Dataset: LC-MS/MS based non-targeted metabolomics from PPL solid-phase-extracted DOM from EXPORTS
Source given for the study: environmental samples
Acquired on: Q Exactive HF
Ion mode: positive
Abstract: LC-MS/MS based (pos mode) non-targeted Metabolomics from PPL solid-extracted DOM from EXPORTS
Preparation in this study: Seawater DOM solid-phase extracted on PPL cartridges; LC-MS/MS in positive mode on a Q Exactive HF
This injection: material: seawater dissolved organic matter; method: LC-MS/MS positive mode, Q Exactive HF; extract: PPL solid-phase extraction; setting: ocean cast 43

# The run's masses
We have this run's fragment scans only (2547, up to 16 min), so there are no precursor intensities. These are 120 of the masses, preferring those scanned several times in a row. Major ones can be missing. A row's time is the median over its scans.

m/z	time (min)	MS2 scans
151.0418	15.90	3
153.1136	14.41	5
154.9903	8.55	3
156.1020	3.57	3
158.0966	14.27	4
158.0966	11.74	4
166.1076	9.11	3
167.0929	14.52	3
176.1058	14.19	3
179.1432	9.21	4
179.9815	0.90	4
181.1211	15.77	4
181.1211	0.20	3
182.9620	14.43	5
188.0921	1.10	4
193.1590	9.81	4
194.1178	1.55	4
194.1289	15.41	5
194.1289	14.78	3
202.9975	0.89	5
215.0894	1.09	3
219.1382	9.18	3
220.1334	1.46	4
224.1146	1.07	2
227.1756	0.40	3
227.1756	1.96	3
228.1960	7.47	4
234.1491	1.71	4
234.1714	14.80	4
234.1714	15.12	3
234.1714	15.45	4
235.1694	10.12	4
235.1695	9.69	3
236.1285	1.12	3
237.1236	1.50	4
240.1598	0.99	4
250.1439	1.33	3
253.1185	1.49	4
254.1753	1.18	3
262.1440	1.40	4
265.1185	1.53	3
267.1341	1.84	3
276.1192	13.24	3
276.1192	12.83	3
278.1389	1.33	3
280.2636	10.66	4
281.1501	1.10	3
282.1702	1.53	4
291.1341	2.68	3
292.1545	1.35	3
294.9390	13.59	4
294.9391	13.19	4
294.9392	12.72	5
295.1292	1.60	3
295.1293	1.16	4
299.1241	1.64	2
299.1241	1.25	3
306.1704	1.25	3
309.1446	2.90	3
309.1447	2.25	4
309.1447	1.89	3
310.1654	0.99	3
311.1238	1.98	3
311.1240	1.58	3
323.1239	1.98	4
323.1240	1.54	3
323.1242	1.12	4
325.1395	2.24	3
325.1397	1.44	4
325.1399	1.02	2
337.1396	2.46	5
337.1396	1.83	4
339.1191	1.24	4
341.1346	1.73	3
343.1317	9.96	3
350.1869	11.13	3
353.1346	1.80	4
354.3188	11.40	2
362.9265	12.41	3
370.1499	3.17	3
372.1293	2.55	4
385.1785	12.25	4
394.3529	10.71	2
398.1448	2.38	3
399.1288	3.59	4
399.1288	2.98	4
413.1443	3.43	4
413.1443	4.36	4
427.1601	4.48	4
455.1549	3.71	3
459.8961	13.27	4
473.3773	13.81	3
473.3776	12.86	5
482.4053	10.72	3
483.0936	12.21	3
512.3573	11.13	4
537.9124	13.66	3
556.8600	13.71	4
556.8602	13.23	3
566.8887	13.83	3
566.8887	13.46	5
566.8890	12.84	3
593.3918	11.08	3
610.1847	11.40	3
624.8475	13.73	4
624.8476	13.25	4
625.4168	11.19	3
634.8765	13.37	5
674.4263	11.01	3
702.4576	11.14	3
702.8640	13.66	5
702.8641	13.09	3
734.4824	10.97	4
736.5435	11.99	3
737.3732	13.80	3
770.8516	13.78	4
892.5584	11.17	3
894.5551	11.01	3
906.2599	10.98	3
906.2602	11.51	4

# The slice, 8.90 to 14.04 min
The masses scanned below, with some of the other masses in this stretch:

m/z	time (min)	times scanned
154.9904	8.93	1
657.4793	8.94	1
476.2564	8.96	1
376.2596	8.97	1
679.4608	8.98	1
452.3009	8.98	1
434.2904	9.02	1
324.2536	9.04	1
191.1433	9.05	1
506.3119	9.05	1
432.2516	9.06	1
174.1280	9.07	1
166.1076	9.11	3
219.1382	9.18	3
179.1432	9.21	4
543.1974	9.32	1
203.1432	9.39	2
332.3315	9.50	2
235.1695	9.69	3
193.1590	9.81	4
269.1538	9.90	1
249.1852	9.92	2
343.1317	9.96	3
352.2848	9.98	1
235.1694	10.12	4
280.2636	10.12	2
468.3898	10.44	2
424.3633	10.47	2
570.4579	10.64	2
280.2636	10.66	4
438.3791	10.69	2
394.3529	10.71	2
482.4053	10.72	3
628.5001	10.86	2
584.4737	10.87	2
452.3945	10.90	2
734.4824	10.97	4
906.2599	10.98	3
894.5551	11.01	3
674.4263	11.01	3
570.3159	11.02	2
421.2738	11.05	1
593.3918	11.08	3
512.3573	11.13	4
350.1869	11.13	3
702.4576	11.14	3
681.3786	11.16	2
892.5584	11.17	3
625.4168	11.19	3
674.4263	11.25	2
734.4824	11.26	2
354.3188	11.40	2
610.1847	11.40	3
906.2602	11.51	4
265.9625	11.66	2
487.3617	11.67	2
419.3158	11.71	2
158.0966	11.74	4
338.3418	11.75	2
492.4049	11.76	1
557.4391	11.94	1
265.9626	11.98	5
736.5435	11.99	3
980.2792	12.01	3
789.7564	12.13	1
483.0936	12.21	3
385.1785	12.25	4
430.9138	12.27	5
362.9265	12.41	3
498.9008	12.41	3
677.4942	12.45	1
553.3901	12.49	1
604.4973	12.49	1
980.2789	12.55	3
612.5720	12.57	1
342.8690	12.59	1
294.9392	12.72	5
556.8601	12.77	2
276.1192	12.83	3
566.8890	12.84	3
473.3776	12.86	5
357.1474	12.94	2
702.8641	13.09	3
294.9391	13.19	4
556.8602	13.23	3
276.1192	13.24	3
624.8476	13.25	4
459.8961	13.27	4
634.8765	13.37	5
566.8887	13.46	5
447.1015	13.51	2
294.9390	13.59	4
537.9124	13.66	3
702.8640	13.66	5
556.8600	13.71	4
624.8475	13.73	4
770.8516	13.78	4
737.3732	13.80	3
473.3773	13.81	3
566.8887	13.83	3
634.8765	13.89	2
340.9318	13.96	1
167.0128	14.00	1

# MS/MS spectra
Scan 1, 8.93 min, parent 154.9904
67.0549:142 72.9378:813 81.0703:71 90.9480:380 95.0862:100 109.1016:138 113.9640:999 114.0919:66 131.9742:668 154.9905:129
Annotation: Likely inorganic or metal-containing ion.

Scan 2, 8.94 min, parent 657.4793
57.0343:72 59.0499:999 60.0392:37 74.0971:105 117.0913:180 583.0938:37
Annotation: PPG (11), CC(O)COC(C)COC(C)COC(C)COC(C)COC(C)COC(C)COC(C)COC(C)COC(C)COC(C)CO; C33H68O12, [M+H]+. No standard was run. Likely class: Organooxygen compounds.
Chance of each structure for C33H68O12 [M+H]+:
  0.96 PPG (11), CC(O)COC(C)COC(C)COC(C)COC(C)COC(C)COC(C)COC(C)COC(C)COC(C)COC(C)CO
  0.04 something else
Fragment ions:
  m/z 57.0343 C3H5O+
  m/z 59.0499 C3H7O+
  m/z 117.0913 C6H13O2+

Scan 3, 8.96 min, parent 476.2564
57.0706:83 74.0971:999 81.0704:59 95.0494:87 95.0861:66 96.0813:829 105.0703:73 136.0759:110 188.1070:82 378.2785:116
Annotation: Small ions: 136.0759 C8H10NO+, 105.0703 C8H9+, 96.0813 C6H10N+, 95.0861 C7H11+, 95.0494 C6H7O+, 81.0704 C6H9+, 74.0971 C4H12N+. Formula candidates: C26H39NO5P+ 0.26.

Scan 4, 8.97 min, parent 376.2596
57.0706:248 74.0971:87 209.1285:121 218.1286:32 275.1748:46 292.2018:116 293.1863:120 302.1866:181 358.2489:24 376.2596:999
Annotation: [M+H]+ of C21H33N3O3, probably CC(C)(C)C(=O)Nc1cc(NC(=O)C(C)(C)C)cc(NC(=O)C(C)(C)C)c1. Likely class: Benzene and substituted derivatives.
Chance of each structure for C21H33N3O3 [M+H]+:
  0.74 CC(C)(C)C(=O)Nc1cc(NC(=O)C(C)(C)C)cc(NC(=O)C(C)(C)C)c1
  0.26 something else
Fragment ions:
  m/z 57.0706 C4H9+ (*C(C)(C)C)
  m/z 74.0971 C4H12N+
  m/z 209.1285 C11H17N2O2+ (C10H17NO lost)
  m/z 293.1863 C16H25N2O3+ (C5H9N lost)
  m/z 302.1866 C17H24N3O2+ (C4H10O lost)
  m/z 376.2596 C21H34N3O3+ (precursor)

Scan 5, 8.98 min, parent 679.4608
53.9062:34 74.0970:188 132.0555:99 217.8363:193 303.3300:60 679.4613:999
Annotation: Appears at about the same time as scan 2, and the two masses fit one molecule, C33H68O12, as [M+H]+ there and [M+Na]+ here. So this ion is probably C33H68NaO12+.

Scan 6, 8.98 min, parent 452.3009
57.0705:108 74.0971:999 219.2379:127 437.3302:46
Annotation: Best ion formula, uncertain: C25H42NO6+.
Fragment ions:
  m/z 57.0705 C4H9+
  m/z 74.0971 C4H12N+

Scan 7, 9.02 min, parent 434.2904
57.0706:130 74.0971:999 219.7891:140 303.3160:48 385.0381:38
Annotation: Best ion formula, uncertain: C25H40NO5+. This scan alone may not settle the call.
Fragment ions:
  m/z 57.0706 C4H9+
  m/z 74.0971 C4H12N+

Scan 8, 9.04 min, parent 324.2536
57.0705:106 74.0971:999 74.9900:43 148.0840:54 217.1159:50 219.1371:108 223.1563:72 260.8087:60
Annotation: Formula candidates: C19H34NO3+ 0.72. The first would be C19H33NO3 as [M+H]+. Under C19H34NO3+: assigned product ions: 74.0971 C4H12N+, 57.0705 C4H9+.

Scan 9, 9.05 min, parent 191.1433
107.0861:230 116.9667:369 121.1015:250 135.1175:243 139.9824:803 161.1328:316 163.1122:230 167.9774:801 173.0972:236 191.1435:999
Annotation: Composition C13H19O+; not identified further.
Fragment ions:
  m/z 107.0861 C8H11+ (C5H8O lost)
  m/z 121.1015 C9H13+ (C4H6O lost)
  m/z 135.1175 C10H15+ (C3H4O lost)
  m/z 161.1328 C12H17+ (CH2O lost)
  m/z 163.1122 C11H15O+ (C2H4 lost)
  m/z 191.1435 C13H19O+ (precursor)

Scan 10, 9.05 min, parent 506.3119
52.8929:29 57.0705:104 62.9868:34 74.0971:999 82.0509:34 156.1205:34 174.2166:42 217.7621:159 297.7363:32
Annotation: Small ions: 74.0971 C4H12N+, 57.0705 C4H9+. Formula candidates: C28H44NO7+ 0.42.

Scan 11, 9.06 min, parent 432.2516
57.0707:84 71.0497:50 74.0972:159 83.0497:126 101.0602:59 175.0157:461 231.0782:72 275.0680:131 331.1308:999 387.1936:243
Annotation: Small ions: 101.0602 C5H9O2+, 83.0497 C5H7O+, 74.0972 C4H12N+, 71.0497 C4H7O+.

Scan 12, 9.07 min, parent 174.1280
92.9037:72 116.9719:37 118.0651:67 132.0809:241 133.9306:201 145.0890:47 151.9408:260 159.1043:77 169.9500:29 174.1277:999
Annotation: Composition C12H16N+; not identified further.

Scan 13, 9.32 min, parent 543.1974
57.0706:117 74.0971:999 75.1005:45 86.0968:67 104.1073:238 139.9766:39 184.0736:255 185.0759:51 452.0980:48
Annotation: Formula candidates: C27H31N2O10+ 0.58. Under C27H31N2O10+: assigned ions: 104.1073 C5H14NO+, 86.0968 C5H12N+, 74.0971 C4H12N+, 57.0706 C4H9+.

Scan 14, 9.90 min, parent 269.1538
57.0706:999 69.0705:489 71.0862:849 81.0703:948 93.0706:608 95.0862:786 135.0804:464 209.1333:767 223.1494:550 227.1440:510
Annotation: Best ion formula, uncertain: C18H21O2+.
Fragment ions:
  m/z 57.0706 C4H9+
  m/z 69.0705 C5H9+
  m/z 71.0862 C5H11+ (C13H10O2 lost)
  m/z 81.0703 C6H9+ (C12H12O2 lost)
  m/z 93.0706 C7H9+ (C11H12O2 lost)
  m/z 95.0862 C7H11+ (C11H10O2 lost)
  m/z 135.0804 C9H11O+ (C9H10O lost)
  m/z 209.1333 C16H17+ (C2H4O2 lost)
  m/z 223.1494 C17H19+ (CH2O2 lost)
  m/z 227.1440 C16H19O+ (C2H2O lost)

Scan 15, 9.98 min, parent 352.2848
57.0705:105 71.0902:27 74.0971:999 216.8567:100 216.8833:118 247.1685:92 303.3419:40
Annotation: Formula candidates: C21H38NO3+ 0.81. The first would be C21H37NO3 as [M+H]+. Under C21H38NO3+: fragments: 74.0971 C4H12N+, 57.0705 C4H9+.

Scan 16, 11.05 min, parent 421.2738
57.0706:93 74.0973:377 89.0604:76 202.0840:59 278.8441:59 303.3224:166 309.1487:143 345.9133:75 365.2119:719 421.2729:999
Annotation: Precursor loses C4H8 to 365.2119. Small ions: 89.0604 C4H9O2+.

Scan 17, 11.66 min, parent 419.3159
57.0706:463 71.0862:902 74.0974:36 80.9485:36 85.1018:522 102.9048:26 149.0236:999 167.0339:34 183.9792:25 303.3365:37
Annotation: Likely formula C26H42O4 ([M+H]+, ion C26H43O4+). Likely class: Benzene and substituted derivatives.
Fragment ions:
  m/z 57.0706 C4H9+
  m/z 71.0862 C5H11+
  m/z 85.1018 C6H13+
  m/z 149.0236 C8H5O3+

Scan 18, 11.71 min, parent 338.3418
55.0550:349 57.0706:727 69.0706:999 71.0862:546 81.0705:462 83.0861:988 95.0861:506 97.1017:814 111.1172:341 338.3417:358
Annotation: Likely formula C22H43NO ([M+H]+, ion C22H44NO+). Likely class: Fatty Acyls.
Fragment ions:
  m/z 55.0550 C4H7+
  m/z 57.0706 C4H9+
  m/z 69.0706 C5H9+
  m/z 71.0862 C5H11+
  m/z 81.0705 C6H9+
  m/z 83.0861 C6H11+
  m/z 95.0861 C7H11+
  m/z 97.1017 C7H13+
  m/z 111.1172 C8H15+
  m/z 338.3417 C22H44NO+ (precursor)

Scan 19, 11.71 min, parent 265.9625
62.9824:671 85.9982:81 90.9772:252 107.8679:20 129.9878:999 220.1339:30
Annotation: Likely inorganic or metal-containing ion.

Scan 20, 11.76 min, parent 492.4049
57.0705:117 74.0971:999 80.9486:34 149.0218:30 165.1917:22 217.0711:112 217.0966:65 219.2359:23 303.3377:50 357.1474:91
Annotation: Best ion formula, uncertain: C30H54NO4+. This scan alone may not settle the call.
Fragment ions:
  m/z 57.0705 C4H9+

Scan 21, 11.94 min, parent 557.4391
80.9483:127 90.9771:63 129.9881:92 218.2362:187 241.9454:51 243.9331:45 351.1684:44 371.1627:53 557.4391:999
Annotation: Composition C30H62NaO7+; not identified further. Another ion of the same compound would help confirm this.

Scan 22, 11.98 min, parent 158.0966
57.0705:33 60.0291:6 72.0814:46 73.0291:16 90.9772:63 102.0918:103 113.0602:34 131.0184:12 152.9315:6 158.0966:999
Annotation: Best ion formula, uncertain: C11H12N+. May be an in-source fragment.

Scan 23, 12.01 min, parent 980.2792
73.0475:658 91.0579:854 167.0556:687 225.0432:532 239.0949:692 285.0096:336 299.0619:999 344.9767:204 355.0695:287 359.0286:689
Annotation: Likely siloxane background ion.

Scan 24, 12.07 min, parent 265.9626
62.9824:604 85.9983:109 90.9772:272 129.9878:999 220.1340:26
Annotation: Likely inorganic or metal-containing ion.

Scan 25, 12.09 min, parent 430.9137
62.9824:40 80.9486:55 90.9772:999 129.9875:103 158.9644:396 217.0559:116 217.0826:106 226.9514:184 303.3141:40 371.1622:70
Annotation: Likely salt cluster ion.

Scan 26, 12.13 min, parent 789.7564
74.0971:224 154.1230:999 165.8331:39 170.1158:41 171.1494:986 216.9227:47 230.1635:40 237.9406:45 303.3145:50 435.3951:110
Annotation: Small ions: 171.1494 C9H19N2O+, 154.1230 C9H16NO+, 74.0971 C4H12N+.

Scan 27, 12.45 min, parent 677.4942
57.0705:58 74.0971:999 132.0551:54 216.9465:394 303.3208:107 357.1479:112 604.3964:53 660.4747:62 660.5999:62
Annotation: Small ions: 74.0971 C4H12N+, 57.0705 C4H9+.

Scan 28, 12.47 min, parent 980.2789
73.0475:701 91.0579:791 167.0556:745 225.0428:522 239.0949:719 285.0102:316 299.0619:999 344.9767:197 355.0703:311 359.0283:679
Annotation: Likely siloxane background ion.

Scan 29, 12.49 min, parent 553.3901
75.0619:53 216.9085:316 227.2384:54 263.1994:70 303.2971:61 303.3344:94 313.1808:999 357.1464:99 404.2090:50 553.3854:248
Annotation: Composition C30H58NaO5S+; not identified further. Another ion of the same compound would help confirm this.

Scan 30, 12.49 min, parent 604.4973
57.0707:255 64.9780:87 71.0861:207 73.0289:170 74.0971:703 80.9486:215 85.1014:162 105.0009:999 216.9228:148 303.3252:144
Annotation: Best ion formula, uncertain: C34H70NO5S+.
Fragment ions:
  m/z 57.0707 C4H9+
  m/z 71.0861 C5H11+
  m/z 73.0289 C3H5O2+
  m/z 85.1014 C6H13+
  m/z 105.0009 C3H5O2S+

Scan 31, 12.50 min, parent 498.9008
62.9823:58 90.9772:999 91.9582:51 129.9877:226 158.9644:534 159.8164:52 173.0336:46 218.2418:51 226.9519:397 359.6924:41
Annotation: Likely salt cluster ion.

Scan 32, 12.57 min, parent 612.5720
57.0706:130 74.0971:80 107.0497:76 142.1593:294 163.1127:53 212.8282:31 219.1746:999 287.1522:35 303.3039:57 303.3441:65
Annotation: Formula candidates: C41H74NO2+ 0.90. Under C41H74NO2+: fragment formulas: 219.1746 C15H23O+, 163.1127 C11H15O+, 142.1593 C9H20N+, 107.0497 C7H7O+, 74.0971 C4H12N+, 57.0706 C4H9+.

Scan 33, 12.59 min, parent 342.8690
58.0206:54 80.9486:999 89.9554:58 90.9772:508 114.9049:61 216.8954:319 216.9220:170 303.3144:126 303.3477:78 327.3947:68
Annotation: Likely inorganic or metal-containing ion.

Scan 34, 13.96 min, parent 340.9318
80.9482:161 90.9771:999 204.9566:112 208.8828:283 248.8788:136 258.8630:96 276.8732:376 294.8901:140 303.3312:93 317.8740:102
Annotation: Likely inorganic or metal-containing ion.

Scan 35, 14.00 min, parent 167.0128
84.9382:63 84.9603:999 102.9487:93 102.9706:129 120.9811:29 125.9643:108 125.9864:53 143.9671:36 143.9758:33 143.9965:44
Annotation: Likely inorganic or metal-containing ion.

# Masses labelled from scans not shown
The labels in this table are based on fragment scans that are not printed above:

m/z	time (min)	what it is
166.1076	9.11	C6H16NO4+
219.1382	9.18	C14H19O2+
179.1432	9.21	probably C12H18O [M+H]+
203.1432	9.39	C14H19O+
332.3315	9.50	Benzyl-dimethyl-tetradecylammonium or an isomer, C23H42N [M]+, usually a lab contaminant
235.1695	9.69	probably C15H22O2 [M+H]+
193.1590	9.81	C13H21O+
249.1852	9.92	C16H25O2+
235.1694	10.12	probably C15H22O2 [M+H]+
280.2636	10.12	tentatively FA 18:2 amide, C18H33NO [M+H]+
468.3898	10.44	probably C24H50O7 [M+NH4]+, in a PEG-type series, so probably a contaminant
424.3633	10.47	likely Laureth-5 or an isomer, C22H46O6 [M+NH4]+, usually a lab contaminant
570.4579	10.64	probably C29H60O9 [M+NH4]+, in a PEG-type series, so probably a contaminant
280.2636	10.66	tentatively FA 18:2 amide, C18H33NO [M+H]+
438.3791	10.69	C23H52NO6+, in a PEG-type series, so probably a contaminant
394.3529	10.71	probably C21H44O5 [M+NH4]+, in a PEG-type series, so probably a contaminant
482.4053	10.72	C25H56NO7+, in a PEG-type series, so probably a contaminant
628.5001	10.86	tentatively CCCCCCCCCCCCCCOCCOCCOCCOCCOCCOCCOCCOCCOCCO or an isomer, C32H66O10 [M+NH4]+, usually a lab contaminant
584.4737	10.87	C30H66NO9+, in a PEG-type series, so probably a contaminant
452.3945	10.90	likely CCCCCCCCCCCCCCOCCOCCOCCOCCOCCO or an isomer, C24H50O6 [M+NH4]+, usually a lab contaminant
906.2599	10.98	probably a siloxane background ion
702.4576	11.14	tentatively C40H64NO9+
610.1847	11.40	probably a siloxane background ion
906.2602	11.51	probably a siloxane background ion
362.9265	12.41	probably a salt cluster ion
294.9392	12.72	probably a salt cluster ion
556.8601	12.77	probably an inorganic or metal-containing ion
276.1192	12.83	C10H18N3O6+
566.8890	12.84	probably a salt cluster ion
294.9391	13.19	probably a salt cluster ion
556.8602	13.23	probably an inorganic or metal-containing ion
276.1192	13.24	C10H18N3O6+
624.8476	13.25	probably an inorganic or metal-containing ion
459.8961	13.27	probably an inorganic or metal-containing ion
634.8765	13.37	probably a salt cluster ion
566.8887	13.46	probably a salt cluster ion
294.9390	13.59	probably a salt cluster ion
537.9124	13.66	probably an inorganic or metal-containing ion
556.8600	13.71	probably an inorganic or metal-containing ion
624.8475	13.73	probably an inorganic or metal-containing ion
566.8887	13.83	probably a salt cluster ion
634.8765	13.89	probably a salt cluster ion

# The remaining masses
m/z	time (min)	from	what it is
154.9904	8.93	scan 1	probably an inorganic or metal-containing ion
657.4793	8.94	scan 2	PPG (11), C33H68O12 [M+H]+, usually a lab contaminant
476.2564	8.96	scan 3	not assigned
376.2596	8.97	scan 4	likely CC(C)(C)C(=O)Nc1cc(NC(=O)C(C)(C)C)cc(NC(=O)C(C)(C)C)c1, C21H33N3O3 [M+H]+, usually a lab contaminant
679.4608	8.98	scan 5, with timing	probably [M+Na]+ of the molecule that gives 657.4793 (PPG (11)), usually a lab contaminant
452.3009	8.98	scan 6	tentatively C25H42NO6+
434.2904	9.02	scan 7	tentatively C25H40NO5+
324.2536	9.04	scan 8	not assigned
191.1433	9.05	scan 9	C13H19O+
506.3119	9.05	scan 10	not assigned
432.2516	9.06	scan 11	not assigned
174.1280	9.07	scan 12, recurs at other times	probably C12H16N+ (perhaps background, or a peak's tail)
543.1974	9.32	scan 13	not assigned
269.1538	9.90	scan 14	tentatively C18H21O2+
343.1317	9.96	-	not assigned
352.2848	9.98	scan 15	not assigned
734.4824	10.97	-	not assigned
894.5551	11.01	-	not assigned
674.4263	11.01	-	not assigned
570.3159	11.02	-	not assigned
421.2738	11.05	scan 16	not assigned
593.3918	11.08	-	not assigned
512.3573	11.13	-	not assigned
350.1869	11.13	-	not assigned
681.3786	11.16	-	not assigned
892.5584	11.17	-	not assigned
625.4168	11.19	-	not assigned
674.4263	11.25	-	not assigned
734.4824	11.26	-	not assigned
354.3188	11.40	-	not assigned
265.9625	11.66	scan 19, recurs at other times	probably an inorganic or metal-containing ion (perhaps background, or a peak's tail)
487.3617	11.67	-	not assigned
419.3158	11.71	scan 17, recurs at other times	probably C26H42O4 [M+H]+ (perhaps background, or a peak's tail)
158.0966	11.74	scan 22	tentatively C11H12N+
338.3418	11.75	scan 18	probably C22H43NO [M+H]+
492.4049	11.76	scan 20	tentatively C30H54NO4+
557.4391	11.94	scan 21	probably C30H62NaO7+
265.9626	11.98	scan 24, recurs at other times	probably an inorganic or metal-containing ion (perhaps background, or a peak's tail)
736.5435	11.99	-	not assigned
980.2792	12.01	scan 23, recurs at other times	probably a siloxane background ion (perhaps background, or a peak's tail)
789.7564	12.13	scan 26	not assigned
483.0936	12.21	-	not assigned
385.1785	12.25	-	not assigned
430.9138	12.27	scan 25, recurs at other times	probably a salt cluster ion (perhaps background, or a peak's tail)
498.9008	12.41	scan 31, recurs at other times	probably a salt cluster ion (perhaps background, or a peak's tail)
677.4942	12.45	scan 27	not assigned
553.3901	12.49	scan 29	probably C30H58NaO5S+
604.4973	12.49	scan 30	tentatively C34H70NO5S+
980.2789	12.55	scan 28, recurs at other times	probably a siloxane background ion (perhaps background, or a peak's tail)
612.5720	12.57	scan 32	not assigned
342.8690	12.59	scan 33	probably an inorganic or metal-containing ion
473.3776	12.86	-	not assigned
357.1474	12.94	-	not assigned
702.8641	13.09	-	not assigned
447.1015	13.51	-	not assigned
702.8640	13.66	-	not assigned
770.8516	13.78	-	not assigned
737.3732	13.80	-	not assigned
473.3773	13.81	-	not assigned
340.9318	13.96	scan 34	probably an inorganic or metal-containing ion
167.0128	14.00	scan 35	probably an inorganic or metal-containing ion

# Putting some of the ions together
- At 8.94 min, 2 masses probably come from one molecule, PPG (11) (C33H68O12), usually a lab contaminant: 657.4793 [M+H]+ and 679.4608 [M+Na]+.